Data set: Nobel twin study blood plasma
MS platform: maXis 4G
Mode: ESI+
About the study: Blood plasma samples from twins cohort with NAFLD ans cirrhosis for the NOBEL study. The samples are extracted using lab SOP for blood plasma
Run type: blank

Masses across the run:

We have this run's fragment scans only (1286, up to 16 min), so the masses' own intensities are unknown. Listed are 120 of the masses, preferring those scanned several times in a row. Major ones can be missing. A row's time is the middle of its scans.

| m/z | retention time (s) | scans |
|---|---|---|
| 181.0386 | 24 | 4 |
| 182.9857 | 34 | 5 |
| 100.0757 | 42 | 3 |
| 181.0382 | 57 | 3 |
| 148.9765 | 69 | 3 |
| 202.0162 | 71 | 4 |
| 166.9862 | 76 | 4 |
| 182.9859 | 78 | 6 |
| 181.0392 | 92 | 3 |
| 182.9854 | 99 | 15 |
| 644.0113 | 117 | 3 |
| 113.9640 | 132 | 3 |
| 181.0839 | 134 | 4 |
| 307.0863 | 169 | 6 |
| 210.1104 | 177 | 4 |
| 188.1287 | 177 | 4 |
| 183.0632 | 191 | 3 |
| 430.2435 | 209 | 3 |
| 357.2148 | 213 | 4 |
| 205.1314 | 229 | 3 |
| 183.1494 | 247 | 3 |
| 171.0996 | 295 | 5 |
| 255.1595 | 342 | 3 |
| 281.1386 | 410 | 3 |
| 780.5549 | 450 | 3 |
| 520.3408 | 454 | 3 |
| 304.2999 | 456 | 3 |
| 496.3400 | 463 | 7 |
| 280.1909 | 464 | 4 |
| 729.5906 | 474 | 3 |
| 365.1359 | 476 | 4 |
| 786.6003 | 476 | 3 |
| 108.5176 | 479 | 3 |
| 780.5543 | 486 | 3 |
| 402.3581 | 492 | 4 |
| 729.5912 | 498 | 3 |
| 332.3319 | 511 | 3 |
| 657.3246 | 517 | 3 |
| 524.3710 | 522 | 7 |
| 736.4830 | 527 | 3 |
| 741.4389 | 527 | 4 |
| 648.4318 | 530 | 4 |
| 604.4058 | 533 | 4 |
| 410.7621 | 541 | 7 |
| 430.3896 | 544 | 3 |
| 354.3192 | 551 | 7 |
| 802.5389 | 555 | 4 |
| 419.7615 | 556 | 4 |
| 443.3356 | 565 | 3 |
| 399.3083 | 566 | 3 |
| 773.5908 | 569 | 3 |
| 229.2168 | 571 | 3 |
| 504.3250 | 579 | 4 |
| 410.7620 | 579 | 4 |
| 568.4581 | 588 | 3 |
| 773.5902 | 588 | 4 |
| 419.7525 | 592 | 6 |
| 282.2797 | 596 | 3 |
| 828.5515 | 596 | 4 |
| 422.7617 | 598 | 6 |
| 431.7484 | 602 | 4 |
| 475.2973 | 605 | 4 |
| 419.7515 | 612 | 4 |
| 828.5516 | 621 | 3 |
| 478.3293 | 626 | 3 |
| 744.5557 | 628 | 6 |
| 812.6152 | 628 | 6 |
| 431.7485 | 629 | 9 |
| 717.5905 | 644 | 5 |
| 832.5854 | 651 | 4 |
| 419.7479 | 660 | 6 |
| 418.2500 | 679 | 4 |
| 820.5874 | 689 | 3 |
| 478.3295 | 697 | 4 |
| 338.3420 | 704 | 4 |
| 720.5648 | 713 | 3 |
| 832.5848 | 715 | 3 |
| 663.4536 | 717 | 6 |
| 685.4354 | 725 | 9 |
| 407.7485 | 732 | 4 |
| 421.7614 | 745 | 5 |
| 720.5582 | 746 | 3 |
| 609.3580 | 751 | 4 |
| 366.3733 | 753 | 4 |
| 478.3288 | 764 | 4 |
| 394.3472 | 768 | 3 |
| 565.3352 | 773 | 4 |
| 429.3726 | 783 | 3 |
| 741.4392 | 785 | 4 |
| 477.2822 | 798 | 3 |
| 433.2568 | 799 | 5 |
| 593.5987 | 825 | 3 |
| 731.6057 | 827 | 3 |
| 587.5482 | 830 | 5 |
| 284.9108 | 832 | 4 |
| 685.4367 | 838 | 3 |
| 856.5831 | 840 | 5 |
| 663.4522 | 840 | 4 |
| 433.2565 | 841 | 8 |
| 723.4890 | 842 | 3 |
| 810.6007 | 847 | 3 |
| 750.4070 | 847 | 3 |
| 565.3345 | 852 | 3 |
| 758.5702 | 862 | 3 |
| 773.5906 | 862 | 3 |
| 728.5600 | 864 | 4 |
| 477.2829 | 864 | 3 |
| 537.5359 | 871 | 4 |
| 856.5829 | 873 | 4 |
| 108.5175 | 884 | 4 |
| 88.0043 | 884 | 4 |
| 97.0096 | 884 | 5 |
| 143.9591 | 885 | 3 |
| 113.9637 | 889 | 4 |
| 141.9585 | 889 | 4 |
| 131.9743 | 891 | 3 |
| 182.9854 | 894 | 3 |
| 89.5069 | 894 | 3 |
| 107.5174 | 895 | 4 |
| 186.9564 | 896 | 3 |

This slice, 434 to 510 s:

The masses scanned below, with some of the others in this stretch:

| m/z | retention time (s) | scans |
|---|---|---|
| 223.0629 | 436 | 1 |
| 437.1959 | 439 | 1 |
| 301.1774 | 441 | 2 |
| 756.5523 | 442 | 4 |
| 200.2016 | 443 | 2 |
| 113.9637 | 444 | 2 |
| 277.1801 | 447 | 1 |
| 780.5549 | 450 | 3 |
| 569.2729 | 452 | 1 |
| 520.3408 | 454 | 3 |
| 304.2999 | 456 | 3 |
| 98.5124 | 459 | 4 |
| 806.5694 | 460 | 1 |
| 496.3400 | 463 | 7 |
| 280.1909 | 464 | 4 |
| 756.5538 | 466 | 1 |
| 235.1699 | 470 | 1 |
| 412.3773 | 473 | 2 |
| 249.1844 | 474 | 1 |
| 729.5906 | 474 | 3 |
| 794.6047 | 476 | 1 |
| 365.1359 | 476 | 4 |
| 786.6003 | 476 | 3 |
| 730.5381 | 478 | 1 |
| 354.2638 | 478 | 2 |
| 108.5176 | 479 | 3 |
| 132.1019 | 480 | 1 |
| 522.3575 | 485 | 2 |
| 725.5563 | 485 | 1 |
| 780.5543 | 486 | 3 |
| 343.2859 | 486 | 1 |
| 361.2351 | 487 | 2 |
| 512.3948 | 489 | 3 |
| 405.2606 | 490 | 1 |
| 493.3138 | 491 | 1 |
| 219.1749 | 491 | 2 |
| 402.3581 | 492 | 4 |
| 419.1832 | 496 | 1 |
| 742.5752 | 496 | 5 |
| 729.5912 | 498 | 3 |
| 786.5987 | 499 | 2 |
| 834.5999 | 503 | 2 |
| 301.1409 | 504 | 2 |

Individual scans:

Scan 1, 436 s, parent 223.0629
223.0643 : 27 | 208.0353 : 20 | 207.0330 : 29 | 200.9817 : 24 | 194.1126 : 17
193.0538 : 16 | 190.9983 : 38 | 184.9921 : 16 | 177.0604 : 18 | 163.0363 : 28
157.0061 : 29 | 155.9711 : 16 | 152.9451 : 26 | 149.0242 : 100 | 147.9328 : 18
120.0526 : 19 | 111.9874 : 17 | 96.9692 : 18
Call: Reads as calcium adduct ion (CaC10H15O3+). This scan alone may not settle the call.

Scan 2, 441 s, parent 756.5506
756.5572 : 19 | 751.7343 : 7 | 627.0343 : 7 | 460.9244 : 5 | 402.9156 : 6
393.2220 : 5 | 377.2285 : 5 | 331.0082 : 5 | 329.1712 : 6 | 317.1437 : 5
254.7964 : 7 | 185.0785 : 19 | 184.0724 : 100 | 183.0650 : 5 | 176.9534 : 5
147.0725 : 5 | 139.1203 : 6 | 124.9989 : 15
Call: Lipid: PC 34:3 (C42H78NO8P, [M+H]+).
Peak assignments:
  756.5572 C42H79NO8P+ precursor
  329.1712 C13H30O7P+
  183.0650 C9H11O4+
  124.9989 C2H6O4P+

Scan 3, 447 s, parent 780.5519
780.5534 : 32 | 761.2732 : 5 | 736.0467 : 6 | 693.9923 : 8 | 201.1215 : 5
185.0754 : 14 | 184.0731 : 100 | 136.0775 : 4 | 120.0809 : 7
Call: Lipid: PC 36:5 (C44H78NO8P, [M+H]+).
Peak assignments:
  780.5534 C44H79NO8P+ precursor
  120.0809 C8H10N+

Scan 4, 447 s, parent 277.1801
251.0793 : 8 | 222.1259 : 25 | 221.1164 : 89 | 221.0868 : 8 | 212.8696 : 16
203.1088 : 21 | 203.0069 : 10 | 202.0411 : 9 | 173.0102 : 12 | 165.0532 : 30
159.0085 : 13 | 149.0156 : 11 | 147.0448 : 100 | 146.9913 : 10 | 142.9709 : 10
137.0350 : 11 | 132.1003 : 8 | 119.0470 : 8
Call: The ion is C17H25O3+.
Peak assignments:
  222.1259 C13H18O3+•
  221.1164 C13H17O3+ (loss of C4H8)
  147.0448 C9H7O2+

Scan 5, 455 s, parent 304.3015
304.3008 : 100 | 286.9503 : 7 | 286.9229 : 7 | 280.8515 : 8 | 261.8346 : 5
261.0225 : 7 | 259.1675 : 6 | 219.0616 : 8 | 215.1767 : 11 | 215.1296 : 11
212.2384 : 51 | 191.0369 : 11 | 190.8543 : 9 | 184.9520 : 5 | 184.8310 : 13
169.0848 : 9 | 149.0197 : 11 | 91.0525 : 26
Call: The ion is C21H38N+. This scan alone may not settle the call.

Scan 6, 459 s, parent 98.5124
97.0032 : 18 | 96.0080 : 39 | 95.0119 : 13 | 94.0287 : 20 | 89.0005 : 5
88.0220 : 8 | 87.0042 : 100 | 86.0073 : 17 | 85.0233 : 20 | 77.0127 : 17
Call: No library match. No formula scored well.

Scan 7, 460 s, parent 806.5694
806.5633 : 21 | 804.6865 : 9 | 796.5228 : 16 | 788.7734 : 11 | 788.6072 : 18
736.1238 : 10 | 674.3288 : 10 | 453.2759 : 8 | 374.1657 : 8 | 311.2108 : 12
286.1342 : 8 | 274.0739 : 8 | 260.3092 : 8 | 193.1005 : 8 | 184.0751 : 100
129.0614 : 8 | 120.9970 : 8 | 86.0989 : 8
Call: Ion C46H81NO8P+, likely [M+H]+ of C46H80NO8P; structure open. Likely class: Glycerophospholipids.
Peak assignments:
  806.5633 C46H81NO8P+ precursor
  453.2759 C25H42O5P+
  311.2108 C17H29NO4+•
  193.1005 C15H13+

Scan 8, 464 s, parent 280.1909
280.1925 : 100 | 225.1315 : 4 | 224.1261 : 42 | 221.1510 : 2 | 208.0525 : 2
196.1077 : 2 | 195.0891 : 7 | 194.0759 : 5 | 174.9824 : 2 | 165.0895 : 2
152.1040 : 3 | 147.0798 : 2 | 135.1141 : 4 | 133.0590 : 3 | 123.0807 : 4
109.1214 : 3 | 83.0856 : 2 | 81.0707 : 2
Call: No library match. No formula scored well.

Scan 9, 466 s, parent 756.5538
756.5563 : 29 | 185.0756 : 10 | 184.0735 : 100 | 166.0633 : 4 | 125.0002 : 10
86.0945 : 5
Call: PC 34:3, C42H78NO8P, [M+H]+; phosphatidylcholine by its class-specific fragments.
Peak assignments:
  756.5563 C42H79NO8P+ precursor
  166.0633 C5H13NO3P+
  125.0002 C2H6O4P+

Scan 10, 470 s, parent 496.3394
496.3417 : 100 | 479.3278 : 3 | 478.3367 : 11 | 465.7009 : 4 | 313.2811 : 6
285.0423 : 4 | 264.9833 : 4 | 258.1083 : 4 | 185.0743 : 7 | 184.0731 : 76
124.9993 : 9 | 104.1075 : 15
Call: [M+H]+ of LPC 16:0, C24H50NO7P (rule-based lipid annotation). Branching and the place of the chain on the backbone are not determined.
Peak assignments:
  496.3417 C24H51NO7P+ precursor
  124.9993 C2H6O4P+
  104.1075 C5H14NO+

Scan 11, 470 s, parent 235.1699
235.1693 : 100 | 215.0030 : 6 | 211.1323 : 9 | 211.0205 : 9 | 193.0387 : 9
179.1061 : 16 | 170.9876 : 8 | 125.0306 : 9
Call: Ion C15H23O2+, likely [M+H]+ of C15H22O2; structure open.

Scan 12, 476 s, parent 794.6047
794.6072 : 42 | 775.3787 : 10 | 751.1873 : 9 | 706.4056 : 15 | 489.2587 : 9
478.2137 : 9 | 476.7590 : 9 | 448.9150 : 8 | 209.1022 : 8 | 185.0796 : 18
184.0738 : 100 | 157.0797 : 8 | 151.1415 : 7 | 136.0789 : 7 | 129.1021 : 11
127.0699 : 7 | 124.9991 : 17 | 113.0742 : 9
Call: [M+H]+ of PC O-38:5, C46H84NO7P (rule-based lipid annotation).
Peak assignments:
  794.6072 C46H85NO7P+ precursor
  124.9991 C2H6O4P+

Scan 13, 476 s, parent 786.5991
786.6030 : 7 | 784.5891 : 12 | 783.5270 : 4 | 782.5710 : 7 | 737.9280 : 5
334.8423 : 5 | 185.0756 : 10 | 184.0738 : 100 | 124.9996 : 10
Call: phosphatidylcholine; PC 36:2; C44H84NO8P; [M+H]+.
Peak assignments:
  786.6030 C44H85NO8P+ precursor
  124.9996 C2H6O4P+

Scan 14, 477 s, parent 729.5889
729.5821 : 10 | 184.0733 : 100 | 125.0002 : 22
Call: SM 36:2;O2, C41H81N2O6P, [M+H]+; sphingomyelin by its class-specific fragments.
Peak assignments:
  729.5821 C41H82N2O6P+ precursor
  125.0002 C2H6O4P+

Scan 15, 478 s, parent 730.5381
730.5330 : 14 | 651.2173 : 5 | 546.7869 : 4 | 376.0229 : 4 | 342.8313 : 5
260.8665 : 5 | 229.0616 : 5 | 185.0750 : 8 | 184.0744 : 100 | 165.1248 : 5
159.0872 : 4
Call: Level 3: PC 32:2 | C40H76NO8P | [M+H]+.
Peak assignments:
  730.5330 C40H77NO8P+ precursor
  229.0616 C10H14O4P+

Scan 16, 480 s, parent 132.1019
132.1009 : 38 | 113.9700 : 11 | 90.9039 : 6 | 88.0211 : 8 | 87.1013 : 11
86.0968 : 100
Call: Ion C6H14NO2+, likely [M+H]+ of C6H13NO2; structure open. This scan alone may not settle the call.
Candidates for C6H13NO2 [M+H]+, with the chance of each:
  Leucine, CC(C)CC(N)C(=O)O (0.45)
  Isoleucine, CCC(C)C(N)C(=O)O (0.07)
  Norleucine, CCCCC(N)C(=O)O (0.03)
  something else (0.45)
Peak assignments:
  132.1009 C6H14NO2+ precursor
  86.0968 C5H12N+ (loss of CH2O2)

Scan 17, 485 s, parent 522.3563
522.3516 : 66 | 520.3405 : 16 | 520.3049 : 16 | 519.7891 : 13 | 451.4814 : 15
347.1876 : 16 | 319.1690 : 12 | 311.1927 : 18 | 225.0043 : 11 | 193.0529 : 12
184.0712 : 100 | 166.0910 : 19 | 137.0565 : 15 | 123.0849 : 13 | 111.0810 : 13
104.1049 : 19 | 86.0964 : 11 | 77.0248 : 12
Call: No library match. No formula scored well.

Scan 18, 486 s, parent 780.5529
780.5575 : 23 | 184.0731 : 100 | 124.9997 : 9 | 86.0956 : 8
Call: Probably PC 36:5, C44H78NO8P, as [M+H]+. This scan alone may not settle the call.
Peak assignments:
  780.5575 C44H79NO8P+ precursor
  124.9997 C2H6O4P+
  86.0956 C5H12N+

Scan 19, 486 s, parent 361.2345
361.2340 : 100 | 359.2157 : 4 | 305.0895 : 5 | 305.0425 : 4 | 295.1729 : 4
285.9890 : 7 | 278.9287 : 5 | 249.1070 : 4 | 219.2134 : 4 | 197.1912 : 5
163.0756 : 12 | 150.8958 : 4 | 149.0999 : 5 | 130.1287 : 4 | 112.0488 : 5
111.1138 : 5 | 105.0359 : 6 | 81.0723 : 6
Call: Tentative composition C20H34NaO4+.

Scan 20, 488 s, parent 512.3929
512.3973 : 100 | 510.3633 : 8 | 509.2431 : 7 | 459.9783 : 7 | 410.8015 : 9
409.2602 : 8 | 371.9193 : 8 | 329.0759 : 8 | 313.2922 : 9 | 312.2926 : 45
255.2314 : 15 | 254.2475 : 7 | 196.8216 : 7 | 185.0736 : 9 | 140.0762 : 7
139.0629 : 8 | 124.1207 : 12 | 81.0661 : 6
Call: Tentative composition C29H54NO6+. This scan alone may not settle the call.

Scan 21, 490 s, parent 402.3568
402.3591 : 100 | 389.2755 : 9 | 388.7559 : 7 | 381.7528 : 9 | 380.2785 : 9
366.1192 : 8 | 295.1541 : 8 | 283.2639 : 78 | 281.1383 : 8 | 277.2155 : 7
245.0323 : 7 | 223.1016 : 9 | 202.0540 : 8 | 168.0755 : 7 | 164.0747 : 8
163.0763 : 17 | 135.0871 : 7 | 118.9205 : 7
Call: The ion is C23H48NO4+. This scan alone may not settle the call.

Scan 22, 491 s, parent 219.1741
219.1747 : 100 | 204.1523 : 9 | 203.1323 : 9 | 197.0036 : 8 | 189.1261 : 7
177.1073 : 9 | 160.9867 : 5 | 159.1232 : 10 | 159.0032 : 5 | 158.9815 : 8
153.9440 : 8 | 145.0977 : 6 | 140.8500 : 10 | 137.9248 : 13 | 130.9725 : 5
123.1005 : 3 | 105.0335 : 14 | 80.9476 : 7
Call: Tentative composition C15H23O+.

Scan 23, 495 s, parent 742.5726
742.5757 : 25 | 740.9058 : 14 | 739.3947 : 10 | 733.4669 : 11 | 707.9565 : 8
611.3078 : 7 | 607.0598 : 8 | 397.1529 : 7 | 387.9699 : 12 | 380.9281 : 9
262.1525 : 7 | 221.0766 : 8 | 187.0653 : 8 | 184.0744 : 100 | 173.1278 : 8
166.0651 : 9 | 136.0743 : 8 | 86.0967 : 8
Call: ether phosphatidylcholine; PC O-34:3; C42H80NO7P; [M+H]+.
Peak assignments:
  742.5757 C42H81NO7P+ precursor
  166.0651 C12H8N+
  86.0967 C5H12N+

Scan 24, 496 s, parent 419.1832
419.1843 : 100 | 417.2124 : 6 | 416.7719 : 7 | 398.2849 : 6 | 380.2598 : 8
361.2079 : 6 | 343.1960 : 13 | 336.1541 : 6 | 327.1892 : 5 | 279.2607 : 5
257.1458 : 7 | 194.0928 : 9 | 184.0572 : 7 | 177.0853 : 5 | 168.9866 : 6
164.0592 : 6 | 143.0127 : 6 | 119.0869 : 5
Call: Tentative composition C24H28NaO5+. Another ion of the same compound would help confirm this.

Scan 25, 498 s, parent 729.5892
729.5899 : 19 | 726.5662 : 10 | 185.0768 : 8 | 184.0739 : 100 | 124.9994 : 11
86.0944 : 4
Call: sphingomyelin; SM 36:2;O2; C41H81N2O6P; [M+H]+.
Peak assignments:
  124.9994 C2H6O4P+

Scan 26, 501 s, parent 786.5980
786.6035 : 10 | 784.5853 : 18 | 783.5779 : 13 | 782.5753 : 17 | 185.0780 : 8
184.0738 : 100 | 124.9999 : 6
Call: PC 36:2, C44H84NO8P, [M+H]+; phosphatidylcholine by its class-specific fragments.
Peak assignments:
  786.6035 C44H85NO8P+ precursor
  124.9999 C2H6O4P+

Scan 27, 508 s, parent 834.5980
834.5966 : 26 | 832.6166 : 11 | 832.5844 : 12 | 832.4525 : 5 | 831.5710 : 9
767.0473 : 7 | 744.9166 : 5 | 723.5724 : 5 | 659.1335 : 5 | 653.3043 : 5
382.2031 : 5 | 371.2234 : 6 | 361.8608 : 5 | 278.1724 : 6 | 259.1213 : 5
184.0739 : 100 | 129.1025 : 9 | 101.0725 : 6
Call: phosphatidylcholine; PC 40:6; C48H84NO8P; [M+H]+.
Peak assignments:
  834.5966 C48H85NO8P+ precursor
  382.2031 C23H28NO4+
  371.2234 C23H31O4+

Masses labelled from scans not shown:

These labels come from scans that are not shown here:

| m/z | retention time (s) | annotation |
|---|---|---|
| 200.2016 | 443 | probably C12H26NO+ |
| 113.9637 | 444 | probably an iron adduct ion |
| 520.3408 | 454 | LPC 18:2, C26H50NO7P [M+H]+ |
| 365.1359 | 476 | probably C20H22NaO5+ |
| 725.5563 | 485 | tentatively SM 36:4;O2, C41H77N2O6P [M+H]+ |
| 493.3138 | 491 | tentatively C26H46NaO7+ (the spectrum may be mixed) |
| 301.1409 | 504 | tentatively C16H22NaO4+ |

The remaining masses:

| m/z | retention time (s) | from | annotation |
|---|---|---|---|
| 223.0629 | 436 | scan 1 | probably a calcium adduct ion |
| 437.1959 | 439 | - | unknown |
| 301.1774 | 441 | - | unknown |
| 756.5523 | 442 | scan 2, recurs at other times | PC 34:3, C42H78NO8P [M+H]+ (perhaps background, or a peak's tail) |
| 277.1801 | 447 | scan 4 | C17H25O3+ |
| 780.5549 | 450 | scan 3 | PC 36:5, C44H78NO8P [M+H]+ |
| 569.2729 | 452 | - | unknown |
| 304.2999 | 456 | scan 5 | probably C21H38N+ |
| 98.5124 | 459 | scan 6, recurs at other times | unknown (perhaps background, or a peak's tail) |
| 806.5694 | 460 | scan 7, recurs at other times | probably C46H80NO8P [M+H]+ (perhaps background, or a peak's tail) |
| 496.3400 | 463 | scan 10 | LPC 16:0, C24H50NO7P [M+H]+ |
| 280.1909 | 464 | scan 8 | unknown |
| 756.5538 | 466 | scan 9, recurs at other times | PC 34:3, C42H78NO8P [M+H]+ (perhaps background, or a peak's tail) |
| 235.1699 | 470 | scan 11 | probably C15H22O2 [M+H]+ |
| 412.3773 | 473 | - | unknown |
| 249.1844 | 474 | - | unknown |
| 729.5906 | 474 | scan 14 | SM 36:2;O2, C41H81N2O6P [M+H]+ |
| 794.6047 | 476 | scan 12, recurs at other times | PC O-38:5, C46H84NO7P [M+H]+ (perhaps background, or a peak's tail) |
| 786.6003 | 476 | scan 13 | PC 36:2, C44H84NO8P [M+H]+ |
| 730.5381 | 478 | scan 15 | PC 32:2, C40H76NO8P [M+H]+ |
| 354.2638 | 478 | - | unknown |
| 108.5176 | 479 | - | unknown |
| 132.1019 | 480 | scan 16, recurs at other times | probably C6H13NO2 [M+H]+ (perhaps background, or a peak's tail) |
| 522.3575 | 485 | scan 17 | unknown |
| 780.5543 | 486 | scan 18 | likely PC 36:5, C44H78NO8P [M+H]+ |
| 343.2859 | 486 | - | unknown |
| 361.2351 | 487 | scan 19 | tentatively C20H34NaO4+ |
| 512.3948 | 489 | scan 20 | tentatively C29H54NO6+ |
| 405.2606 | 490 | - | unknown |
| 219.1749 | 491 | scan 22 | tentatively C15H23O+ |
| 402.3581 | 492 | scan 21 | probably C23H48NO4+ |
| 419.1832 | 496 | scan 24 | tentatively C24H28NaO5+ |
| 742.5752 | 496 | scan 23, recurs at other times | PC O-34:3, C42H80NO7P [M+H]+ (perhaps background, or a peak's tail) |
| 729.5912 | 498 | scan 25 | SM 36:2;O2, C41H81N2O6P [M+H]+ |
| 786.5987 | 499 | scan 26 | PC 36:2, C44H84NO8P [M+H]+ |
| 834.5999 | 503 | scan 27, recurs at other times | PC 40:6, C48H84NO8P [M+H]+ (perhaps background, or a peak's tail) |